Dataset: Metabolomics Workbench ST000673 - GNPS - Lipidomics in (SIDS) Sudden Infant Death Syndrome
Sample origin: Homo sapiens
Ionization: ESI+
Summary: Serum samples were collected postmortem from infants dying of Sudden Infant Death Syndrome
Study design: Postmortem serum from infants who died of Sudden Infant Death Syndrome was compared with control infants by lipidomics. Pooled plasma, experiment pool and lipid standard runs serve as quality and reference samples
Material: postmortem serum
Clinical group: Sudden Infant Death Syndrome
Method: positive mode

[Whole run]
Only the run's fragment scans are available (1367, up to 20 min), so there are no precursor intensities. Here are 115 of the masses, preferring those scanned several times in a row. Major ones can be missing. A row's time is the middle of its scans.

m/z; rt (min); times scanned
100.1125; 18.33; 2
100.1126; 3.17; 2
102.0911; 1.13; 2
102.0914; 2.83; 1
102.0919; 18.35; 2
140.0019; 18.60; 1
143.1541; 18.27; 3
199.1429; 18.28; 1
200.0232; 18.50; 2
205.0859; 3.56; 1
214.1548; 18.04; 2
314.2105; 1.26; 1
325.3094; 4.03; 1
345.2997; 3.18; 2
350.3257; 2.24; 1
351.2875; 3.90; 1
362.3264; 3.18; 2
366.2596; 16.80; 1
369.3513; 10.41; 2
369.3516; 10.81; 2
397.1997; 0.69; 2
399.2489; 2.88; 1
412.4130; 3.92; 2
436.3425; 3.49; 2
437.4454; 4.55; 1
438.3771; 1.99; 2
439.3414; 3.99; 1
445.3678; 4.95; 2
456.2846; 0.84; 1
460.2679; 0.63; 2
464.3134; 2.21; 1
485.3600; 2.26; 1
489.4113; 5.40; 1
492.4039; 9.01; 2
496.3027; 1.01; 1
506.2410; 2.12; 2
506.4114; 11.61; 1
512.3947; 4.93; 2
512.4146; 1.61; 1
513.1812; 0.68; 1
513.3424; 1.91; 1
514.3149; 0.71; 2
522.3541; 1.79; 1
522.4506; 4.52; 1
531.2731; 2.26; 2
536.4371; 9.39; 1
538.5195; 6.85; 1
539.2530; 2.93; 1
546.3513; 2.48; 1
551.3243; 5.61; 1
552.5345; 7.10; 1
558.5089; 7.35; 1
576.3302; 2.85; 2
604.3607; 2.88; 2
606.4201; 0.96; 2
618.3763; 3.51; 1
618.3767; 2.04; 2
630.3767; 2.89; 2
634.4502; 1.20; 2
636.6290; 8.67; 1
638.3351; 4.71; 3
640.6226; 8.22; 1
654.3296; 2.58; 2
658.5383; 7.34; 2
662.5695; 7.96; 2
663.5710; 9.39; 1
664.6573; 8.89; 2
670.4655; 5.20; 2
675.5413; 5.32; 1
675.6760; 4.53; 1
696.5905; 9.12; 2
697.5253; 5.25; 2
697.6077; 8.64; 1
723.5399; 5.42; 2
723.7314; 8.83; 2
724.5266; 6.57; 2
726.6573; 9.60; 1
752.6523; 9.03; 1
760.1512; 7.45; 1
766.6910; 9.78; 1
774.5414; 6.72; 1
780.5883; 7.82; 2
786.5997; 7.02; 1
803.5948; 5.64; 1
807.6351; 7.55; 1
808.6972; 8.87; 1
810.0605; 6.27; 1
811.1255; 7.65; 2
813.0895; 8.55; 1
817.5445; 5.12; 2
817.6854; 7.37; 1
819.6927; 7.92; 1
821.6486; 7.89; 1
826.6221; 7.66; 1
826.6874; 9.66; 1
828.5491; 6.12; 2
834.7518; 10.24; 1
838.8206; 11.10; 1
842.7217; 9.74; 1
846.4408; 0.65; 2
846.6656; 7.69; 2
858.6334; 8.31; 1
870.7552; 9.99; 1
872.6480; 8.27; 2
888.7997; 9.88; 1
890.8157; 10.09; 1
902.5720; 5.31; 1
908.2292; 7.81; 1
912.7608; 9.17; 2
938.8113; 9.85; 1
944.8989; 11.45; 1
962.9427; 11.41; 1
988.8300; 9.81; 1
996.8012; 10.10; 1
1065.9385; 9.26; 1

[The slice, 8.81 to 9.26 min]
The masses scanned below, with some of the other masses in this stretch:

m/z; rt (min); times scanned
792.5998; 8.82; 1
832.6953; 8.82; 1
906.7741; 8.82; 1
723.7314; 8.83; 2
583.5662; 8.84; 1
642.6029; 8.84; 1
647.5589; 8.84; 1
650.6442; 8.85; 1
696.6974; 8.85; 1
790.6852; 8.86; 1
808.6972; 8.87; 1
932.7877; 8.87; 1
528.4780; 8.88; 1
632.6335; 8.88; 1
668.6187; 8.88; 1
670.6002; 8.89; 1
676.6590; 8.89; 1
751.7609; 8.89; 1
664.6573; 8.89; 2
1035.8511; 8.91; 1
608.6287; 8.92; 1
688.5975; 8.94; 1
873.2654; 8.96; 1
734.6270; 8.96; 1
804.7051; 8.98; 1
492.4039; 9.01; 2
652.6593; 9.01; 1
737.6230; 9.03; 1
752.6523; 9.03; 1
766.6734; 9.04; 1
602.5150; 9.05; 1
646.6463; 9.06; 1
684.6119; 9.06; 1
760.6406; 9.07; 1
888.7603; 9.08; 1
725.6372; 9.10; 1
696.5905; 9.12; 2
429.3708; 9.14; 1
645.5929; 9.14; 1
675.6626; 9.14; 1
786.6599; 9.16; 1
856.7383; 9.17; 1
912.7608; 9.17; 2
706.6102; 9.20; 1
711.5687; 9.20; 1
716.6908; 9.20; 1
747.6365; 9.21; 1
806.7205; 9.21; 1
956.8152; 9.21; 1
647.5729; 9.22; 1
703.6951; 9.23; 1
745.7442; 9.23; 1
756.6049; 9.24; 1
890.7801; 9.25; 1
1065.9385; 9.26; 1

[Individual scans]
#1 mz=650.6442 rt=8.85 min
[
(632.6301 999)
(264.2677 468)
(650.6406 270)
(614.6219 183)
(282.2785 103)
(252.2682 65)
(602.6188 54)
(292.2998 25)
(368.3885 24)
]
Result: The fragments point to ceramide: Cer 18:1;O2/24:0, C42H83NO3, [M+H]+.
Peaks:
- m/z 650.6406 C42H84NO3+ precursor
- m/z 632.6301 C42H82NO2+
- m/z 614.6219 C42H80NO+
- m/z 282.2785 C18H36NO+
- m/z 264.2677 C18H34N+
- m/z 252.2682 C17H34N+

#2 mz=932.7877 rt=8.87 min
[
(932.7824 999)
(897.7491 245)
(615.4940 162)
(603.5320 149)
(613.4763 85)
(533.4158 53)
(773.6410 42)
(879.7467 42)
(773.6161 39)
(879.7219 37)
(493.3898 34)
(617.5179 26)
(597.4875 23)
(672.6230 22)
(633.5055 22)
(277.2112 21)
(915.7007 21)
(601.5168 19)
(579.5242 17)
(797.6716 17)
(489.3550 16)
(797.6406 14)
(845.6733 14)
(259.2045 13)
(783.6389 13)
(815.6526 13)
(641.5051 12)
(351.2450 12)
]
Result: Precursor loses H2O + NH3 to 897.7491. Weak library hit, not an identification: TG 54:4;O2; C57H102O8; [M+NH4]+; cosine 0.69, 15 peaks.

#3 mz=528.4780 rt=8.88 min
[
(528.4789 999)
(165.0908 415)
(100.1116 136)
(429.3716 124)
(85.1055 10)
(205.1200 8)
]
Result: Ion formula probably C35H62NO2+. Confidence 0.75. Likely class: Prenol lipids.
Peaks:
- m/z 528.4789 C35H62NO2+ precursor
- m/z 429.3716 C29H49O2+
- m/z 165.0908 C10H13O2+
- m/z 100.1116 C6H14N+

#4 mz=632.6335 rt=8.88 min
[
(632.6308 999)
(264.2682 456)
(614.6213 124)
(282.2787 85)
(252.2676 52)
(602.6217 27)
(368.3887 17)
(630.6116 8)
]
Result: Appears at about the same time as scan 1, and together they fit one molecule, C42H83NO3, as [M+H]+ there and [M+H-H2O]+ here. The ion is then C42H82NO2+.
Peaks:
- m/z 632.6308 C42H82NO2+ precursor
- m/z 614.6213 C42H80NO+
- m/z 602.6217 C41H80NO+
- m/z 282.2787 C18H36NO+
- m/z 264.2682 C18H34N+
- m/z 252.2676 C17H34N+

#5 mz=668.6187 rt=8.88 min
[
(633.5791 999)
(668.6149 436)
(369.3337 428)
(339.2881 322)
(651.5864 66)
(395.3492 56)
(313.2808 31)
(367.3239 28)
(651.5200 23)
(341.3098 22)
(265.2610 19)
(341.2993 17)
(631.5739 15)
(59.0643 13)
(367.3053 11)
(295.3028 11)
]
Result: Level 3: DG 18:1_20:0 | C41H78O5 | [M+NH4]+.
Peaks:
- m/z 668.6149 C41H82NO5+ precursor
- m/z 633.5791 C41H77O4+
- m/z 339.2881 C21H39O3+

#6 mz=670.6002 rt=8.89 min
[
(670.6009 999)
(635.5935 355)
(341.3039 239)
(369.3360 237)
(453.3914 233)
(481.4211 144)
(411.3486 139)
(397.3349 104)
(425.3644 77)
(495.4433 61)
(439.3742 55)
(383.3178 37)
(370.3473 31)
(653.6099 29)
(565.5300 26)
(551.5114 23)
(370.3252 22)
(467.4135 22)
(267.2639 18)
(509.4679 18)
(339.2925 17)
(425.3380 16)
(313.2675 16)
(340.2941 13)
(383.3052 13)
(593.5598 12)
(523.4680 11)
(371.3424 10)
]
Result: Lipid: TG 37:0 (C40H76O6, [M+NH4]+).
Peaks:
- m/z 670.6009 C40H80NO6+ precursor
- m/z 495.4433 C31H59O4+
- m/z 453.3914 C28H53O4+
- m/z 425.3644 C26H49O4+
- m/z 411.3486 C25H47O4+
- m/z 383.3178 C23H43O4+
- m/z 369.3360 C23H45O3+
- m/z 341.3039 C21H41O3+

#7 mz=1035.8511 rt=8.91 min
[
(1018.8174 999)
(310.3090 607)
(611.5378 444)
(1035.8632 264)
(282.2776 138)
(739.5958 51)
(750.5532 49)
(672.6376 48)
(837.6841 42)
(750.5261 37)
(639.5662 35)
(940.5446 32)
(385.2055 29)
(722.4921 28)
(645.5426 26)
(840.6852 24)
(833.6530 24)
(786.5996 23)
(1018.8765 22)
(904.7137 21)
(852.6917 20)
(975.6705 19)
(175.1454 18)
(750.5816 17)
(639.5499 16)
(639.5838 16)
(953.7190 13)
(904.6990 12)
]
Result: Ion formula probably C61H116N2O8P+. Confidence 0.64.
Peaks:
- m/z 1018.8174 C61H113NO8P+
- m/z 837.6841 C49H94N2O6P+
- m/z 310.3090 C20H40NO+
- m/z 282.2776 C18H36NO+

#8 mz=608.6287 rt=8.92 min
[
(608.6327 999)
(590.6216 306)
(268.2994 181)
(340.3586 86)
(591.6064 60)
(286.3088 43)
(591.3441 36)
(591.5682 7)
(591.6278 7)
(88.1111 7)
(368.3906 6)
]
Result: C40H82NO2+; most likely C40H81NO2 as [M+H]+. No structure assigned. Confidence 0.99. Likely class: Fatty Acyls.
Peaks:
- m/z 608.6327 C40H82NO2+ precursor
- m/z 591.6064 C40H79O2+
- m/z 590.6216 C40H80NO+
- m/z 340.3586 C22H46NO+
- m/z 286.3088 C18H40NO+
- m/z 268.2994 C18H38N+

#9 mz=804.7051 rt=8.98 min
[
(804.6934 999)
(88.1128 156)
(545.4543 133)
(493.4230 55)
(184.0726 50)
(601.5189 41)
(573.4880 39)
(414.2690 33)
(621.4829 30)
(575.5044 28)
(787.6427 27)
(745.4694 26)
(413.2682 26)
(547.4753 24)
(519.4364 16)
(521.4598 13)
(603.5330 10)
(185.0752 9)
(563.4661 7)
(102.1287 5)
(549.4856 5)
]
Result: The ion is best explained as C50H94NO6+.
Peaks:
- m/z 603.5330 C39H71O4+
- m/z 601.5189 C39H69O4+
- m/z 575.5044 C37H67O4+
- m/z 573.4880 C37H65O4+
- m/z 563.4661 C35H63O5+
- m/z 547.4753 C35H63O4+
- m/z 545.4543 C35H61O4+
- m/z 493.4230 C31H57O4+
- m/z 413.2682 C26H37O4+
- m/z 88.1128 C5H14N+

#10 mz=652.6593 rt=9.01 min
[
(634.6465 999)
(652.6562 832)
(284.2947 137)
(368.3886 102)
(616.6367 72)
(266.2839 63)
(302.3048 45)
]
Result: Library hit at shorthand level: Cer 42:0;O2 | C42H85NO3 | [M+H]+. Compound class: ceramide.
Peaks:
- m/z 652.6562 C42H86NO3+ precursor
- m/z 634.6465 C42H84NO2+
- m/z 616.6367 C42H82NO+
- m/z 368.3886 C24H50NO+
- m/z 302.3048 C18H40NO2+
- m/z 284.2947 C18H38NO+
- m/z 266.2839 C18H36N+

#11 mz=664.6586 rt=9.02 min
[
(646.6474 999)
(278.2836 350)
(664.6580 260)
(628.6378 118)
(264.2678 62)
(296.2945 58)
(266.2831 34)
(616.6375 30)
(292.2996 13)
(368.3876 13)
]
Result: Ion formula C43H86NO3+; adduct and structure open. Confidence 1.00. Likely class: Sphingolipids.
Peaks:
- m/z 664.6580 C43H86NO3+ precursor
- m/z 646.6474 C43H84NO2+
- m/z 628.6378 C43H82NO+
- m/z 296.2945 C19H38NO+
- m/z 278.2836 C19H36N+
- m/z 264.2678 C18H34N+

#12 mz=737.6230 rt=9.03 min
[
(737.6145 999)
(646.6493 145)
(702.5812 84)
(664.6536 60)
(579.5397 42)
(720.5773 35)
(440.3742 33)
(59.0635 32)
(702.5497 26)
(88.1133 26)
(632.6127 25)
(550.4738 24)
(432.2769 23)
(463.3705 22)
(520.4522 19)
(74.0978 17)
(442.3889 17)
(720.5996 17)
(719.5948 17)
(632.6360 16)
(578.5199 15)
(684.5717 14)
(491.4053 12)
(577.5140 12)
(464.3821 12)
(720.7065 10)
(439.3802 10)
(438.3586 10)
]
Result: Ion formula probably C47H81N2O4+. Another ion of the same compound would help confirm this.

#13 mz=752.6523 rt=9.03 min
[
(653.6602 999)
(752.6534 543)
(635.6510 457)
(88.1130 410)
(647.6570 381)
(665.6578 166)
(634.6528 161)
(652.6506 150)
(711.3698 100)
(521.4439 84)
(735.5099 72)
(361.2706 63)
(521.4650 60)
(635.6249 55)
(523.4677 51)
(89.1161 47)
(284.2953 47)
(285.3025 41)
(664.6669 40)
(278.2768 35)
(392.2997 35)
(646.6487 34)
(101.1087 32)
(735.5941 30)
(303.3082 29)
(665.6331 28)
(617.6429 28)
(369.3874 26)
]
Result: Small ions: 88.1130 C5H14N+. Tentative formulas, best first: C49H86NO4+ 0.48.

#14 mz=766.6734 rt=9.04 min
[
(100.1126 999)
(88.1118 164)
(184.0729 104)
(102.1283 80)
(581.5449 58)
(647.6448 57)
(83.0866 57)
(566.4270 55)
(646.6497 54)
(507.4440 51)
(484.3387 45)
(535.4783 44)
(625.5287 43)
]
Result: Small ions: 102.1283 C6H16N+, 100.1126 C6H14N+, 88.1118 C5H14N+.

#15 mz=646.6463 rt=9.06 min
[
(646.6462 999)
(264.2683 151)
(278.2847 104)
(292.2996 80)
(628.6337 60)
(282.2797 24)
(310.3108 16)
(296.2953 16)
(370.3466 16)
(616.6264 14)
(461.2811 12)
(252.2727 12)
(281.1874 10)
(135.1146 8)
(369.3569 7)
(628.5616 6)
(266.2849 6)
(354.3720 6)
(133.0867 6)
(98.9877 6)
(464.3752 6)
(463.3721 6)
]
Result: Ion formula C43H84NO2+; adduct and structure open. Confidence 0.99. Likely class: Sphingolipids.
Peaks:
- m/z 646.6462 C43H84NO2+ precursor
- m/z 354.3720 C23H48NO+
- m/z 310.3108 C20H40NO+
- m/z 296.2953 C19H38NO+
- m/z 292.2996 C20H38N+
- m/z 282.2797 C18H36NO+
- m/z 278.2847 C19H36N+
- m/z 266.2849 C18H36N+
- m/z 264.2683 C18H34N+

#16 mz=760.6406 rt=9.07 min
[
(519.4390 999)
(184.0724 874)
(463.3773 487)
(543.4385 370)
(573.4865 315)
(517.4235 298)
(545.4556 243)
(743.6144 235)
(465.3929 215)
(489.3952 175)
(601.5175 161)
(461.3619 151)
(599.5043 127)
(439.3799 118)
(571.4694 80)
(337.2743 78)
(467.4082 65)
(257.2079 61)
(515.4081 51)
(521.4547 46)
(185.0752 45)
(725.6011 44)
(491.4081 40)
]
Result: Lipid: TG 44:4 (C47H82O6, [M+NH4]+).
Peaks:
- m/z 743.6144 C47H83O6+
- m/z 601.5175 C39H69O4+
- m/z 599.5043 C39H67O4+
- m/z 573.4865 C37H65O4+
- m/z 571.4694 C37H63O4+
- m/z 545.4556 C35H61O4+
- m/z 543.4385 C35H59O4+
- m/z 521.4547 C33H61O4+
- m/z 519.4390 C33H59O4+
- m/z 517.4235 C33H57O4+
- m/z 515.4081 C33H55O4+
- m/z 489.3952 C31H53O4+
- m/z 467.4082 C29H55O4+
- m/z 465.3929 C29H53O4+
- m/z 463.3773 C29H51O4+
- m/z 461.3619 C29H49O4+
- m/z 439.3799 C27H51O4+
- m/z 337.2743 C21H37O3+

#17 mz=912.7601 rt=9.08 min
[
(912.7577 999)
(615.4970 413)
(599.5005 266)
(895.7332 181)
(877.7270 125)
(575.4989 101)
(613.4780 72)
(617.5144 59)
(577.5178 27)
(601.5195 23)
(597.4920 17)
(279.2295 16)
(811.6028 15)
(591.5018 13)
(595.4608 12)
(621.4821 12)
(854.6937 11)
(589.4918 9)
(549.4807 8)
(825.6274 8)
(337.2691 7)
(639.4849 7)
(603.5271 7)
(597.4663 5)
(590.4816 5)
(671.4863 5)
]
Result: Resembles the [M+NH4]+ spectrum of TG 53:5 (m/z 884.7702); the precursor differs by +CO. Formula C57H98O7, [M+NH4]+. Treat the relationship as a lead only.
Peaks:
- m/z 912.7577 C57H102NO7+ precursor
- m/z 895.7332 C57H99O7+
- m/z 617.5144 C39H69O5+
- m/z 615.4970 C39H67O5+
- m/z 601.5195 C39H69O4+
- m/z 599.5005 C39H67O4+

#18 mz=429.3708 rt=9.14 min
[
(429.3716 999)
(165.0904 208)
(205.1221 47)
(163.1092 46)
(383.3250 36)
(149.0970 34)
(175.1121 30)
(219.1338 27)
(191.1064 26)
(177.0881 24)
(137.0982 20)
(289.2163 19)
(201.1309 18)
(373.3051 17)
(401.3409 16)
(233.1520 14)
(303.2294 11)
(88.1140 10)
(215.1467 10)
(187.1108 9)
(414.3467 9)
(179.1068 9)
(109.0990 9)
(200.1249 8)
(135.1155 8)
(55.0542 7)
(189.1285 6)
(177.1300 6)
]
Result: Ion formula C29H49O2+; adduct and structure open. Confidence 0.99. Likely class: Prenol lipids.
Ranked candidates:
- Cc1c(C)c2c(c(C)c1O)C=CC(C)(CCCC(C)CCCC(C)CCCC(C)C)O2 as [M+H]+: 0.12
- Tocopherylquinone, CC1=C(C)C(=O)C(CCC(C)(O)CCCC(C)CCCC(C)CCCC(C)C)=C(C)C1=O as [M+H-H2O]+: 0.09
- Cc1c(C)c2c(c(C)c1O)CCC(C)(CCCC(C)CCCC(C)CCCC(C)(C)O)O2 as [M+H-H2O]+: 0.04
- 13-hydroxy-alpha-tocopherol, Cc1c(C)c2c(c(C)c1O)CCC(C)(CCCC(C)CCCC(C)CCCC(C)CO)O2 as [M+H-H2O]+: 0.03
- something else: 0.72
Peaks:
- m/z 429.3716 C29H49O2+ precursor
- m/z 401.3409 C27H45O2+
- m/z 289.2163 C19H29O2+
- m/z 205.1221 C13H17O2+
- m/z 191.1064 C12H15O2+
- m/z 187.1108 C13H15O+
- m/z 179.1068 C11H15O2+
- m/z 175.1121 C12H15O+
- m/z 165.0904 C10H13O2+
- m/z 149.0970 C10H13O+

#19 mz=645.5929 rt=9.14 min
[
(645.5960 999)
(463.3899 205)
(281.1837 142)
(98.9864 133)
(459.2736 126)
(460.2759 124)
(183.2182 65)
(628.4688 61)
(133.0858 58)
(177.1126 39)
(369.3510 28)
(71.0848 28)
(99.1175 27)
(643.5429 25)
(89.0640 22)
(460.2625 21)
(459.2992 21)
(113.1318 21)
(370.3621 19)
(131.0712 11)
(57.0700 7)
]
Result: Small ions: 131.0712 C6H11O3+, 113.1318 C8H17+, 99.1175 C7H15+, 71.0848 C5H11+.

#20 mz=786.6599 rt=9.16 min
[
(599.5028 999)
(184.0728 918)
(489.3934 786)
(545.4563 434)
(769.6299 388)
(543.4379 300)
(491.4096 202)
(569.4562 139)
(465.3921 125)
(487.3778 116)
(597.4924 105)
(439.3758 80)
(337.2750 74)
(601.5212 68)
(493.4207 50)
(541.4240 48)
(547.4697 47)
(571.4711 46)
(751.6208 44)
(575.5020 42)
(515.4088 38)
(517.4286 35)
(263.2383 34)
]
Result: Level 3: TG 46:5 | C49H84O6 | [M+NH4]+. Only the total of carbons and double bonds is known.
Peaks:
- m/z 769.6299 C49H85O6+
- m/z 751.6208 C49H83O5+
- m/z 601.5212 C39H69O4+
- m/z 599.5028 C39H67O4+
- m/z 575.5020 C37H67O4+
- m/z 571.4711 C37H63O4+
- m/z 569.4562 C37H61O4+
- m/z 547.4697 C35H63O4+
- m/z 545.4563 C35H61O4+
- m/z 543.4379 C35H59O4+
- m/z 541.4240 C35H57O4+
- m/z 491.4096 C31H55O4+
- m/z 489.3934 C31H53O4+
- m/z 487.3778 C31H51O4+
- m/z 465.3921 C29H53O4+
- m/z 439.3758 C27H51O4+
- m/z 337.2750 C21H37O3+

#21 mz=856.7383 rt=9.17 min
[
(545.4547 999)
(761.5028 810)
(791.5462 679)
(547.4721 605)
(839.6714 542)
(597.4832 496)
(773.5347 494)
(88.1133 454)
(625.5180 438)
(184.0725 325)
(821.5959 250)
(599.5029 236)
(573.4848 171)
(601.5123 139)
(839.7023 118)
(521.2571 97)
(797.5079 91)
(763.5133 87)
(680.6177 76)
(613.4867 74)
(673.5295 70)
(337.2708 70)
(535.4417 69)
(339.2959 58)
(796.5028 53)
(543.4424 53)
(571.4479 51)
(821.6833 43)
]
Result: Formula only (level 4): ion C54H98NO6+; adduct uncertain.
Peaks:
- m/z 680.6177 C42H82NO5+
- m/z 625.5180 C41H69O4+
- m/z 599.5029 C39H67O4+
- m/z 573.4848 C37H65O4+
- m/z 547.4721 C35H63O4+
- m/z 545.4547 C35H61O4+
- m/z 543.4424 C35H59O4+

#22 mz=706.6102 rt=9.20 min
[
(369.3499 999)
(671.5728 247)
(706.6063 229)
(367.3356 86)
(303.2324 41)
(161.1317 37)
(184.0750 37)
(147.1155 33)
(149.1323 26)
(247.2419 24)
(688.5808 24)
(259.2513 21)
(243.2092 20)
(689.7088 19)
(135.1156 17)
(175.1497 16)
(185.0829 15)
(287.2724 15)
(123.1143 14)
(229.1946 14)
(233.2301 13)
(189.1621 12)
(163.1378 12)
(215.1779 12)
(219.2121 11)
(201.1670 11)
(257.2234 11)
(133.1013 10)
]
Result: Lipid CE 20:4;O (C47H76O3, [M+NH4]+); chains and positions are not fixed. Confidence 0.98.
Peaks:
- m/z 706.6063 C47H80NO3+ precursor
- m/z 671.5728 C47H75O2+
- m/z 369.3499 C27H45+
- m/z 367.3356 C27H43+
- m/z 303.2324 C20H31O2+

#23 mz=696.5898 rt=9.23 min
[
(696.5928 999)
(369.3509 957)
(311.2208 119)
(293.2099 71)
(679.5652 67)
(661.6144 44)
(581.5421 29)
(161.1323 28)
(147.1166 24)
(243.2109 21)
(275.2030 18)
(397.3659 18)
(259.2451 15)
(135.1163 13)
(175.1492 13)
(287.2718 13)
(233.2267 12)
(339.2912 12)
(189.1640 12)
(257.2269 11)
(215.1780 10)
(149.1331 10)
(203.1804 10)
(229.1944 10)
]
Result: C45H78NO4+; most likely C45H74O4 as [M+NH4]+. No structure assigned. Confidence 0.99. Likely class: Steroids and steroid derivatives.
Peaks:
- m/z 696.5928 C45H78NO4+ precursor
- m/z 679.5652 C45H75O4+
- m/z 369.3509 C27H45+
- m/z 311.2208 C18H31O4+
- m/z 293.2099 C18H29O3+

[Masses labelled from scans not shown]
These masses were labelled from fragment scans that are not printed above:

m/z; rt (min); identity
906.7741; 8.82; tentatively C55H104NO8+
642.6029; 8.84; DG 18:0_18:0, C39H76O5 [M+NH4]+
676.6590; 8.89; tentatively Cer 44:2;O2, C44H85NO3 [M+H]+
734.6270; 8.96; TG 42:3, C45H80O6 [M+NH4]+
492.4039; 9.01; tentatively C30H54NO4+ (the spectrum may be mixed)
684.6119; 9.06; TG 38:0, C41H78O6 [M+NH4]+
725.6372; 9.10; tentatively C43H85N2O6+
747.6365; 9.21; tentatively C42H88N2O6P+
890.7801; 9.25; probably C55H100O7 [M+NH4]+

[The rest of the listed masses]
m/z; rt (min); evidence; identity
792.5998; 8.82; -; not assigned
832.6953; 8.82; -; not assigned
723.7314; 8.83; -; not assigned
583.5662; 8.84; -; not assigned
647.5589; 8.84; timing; probably [M+Na]+ of the molecule that gives 642.6029 (DG 18:0_18:0)
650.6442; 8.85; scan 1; Cer 18:1;O2/24:0, C42H83NO3 [M+H]+
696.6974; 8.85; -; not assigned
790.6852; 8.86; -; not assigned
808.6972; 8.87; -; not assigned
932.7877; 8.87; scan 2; not assigned
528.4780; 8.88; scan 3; tentatively C35H62NO2+
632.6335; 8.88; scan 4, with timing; probably [M+H-H2O]+ of the molecule that gives 650.6442 (Cer 18:1;O2/24:0)
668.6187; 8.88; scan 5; DG 18:1_20:0, C41H78O5 [M+NH4]+
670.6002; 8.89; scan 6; TG 37:0, C40H76O6 [M+NH4]+
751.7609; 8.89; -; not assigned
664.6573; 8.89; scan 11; C43H86NO3+
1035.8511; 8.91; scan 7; tentatively C61H116N2O8P+
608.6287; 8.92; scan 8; probably C40H81NO2 [M+H]+
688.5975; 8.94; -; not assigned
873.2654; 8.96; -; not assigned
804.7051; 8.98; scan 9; C50H94NO6+
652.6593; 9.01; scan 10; putatively Cer 42:0;O2, C42H85NO3 [M+H]+
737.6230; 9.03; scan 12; tentatively C47H81N2O4+
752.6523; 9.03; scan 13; not assigned
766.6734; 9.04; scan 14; not assigned
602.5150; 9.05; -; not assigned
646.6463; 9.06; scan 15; C43H84NO2+
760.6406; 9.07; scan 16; TG 44:4, C47H82O6 [M+NH4]+
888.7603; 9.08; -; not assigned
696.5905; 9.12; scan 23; probably C45H74O4 [M+NH4]+
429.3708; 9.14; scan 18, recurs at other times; C29H49O2+ (perhaps background, or a peak's tail)
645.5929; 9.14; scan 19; not assigned
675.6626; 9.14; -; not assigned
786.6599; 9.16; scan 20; TG 46:5, C49H84O6 [M+NH4]+
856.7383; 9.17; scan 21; C54H98NO6+
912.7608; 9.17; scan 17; probably C57H98O7 [M+NH4]+
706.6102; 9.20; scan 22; CE 20:4;O, C47H76O3 [M+NH4]+
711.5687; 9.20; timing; probably [M+Na]+ of the molecule that gives 706.6102 (CE 20:4;O)
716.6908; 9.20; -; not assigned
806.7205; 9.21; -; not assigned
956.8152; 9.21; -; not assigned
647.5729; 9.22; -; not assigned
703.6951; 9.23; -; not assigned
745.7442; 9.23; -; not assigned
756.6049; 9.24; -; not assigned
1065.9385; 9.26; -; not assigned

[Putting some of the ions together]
- At 8.84 min, 2 masses probably come from one molecule, DG 18:0_18:0 (C39H76O5): 642.6029 [M+NH4]+ and 647.5589 [M+Na]+.
- At 8.85 min, 2 masses probably come from one molecule, Cer 18:1;O2/24:0 (C42H83NO3): 650.6442 [M+H]+ and 632.6335 [M+H-H2O]+.
- At 9.20 min, 2 masses probably come from one molecule, CE 20:4;O (C47H76O3): 706.6102 [M+NH4]+ and 711.5687 [M+Na]+.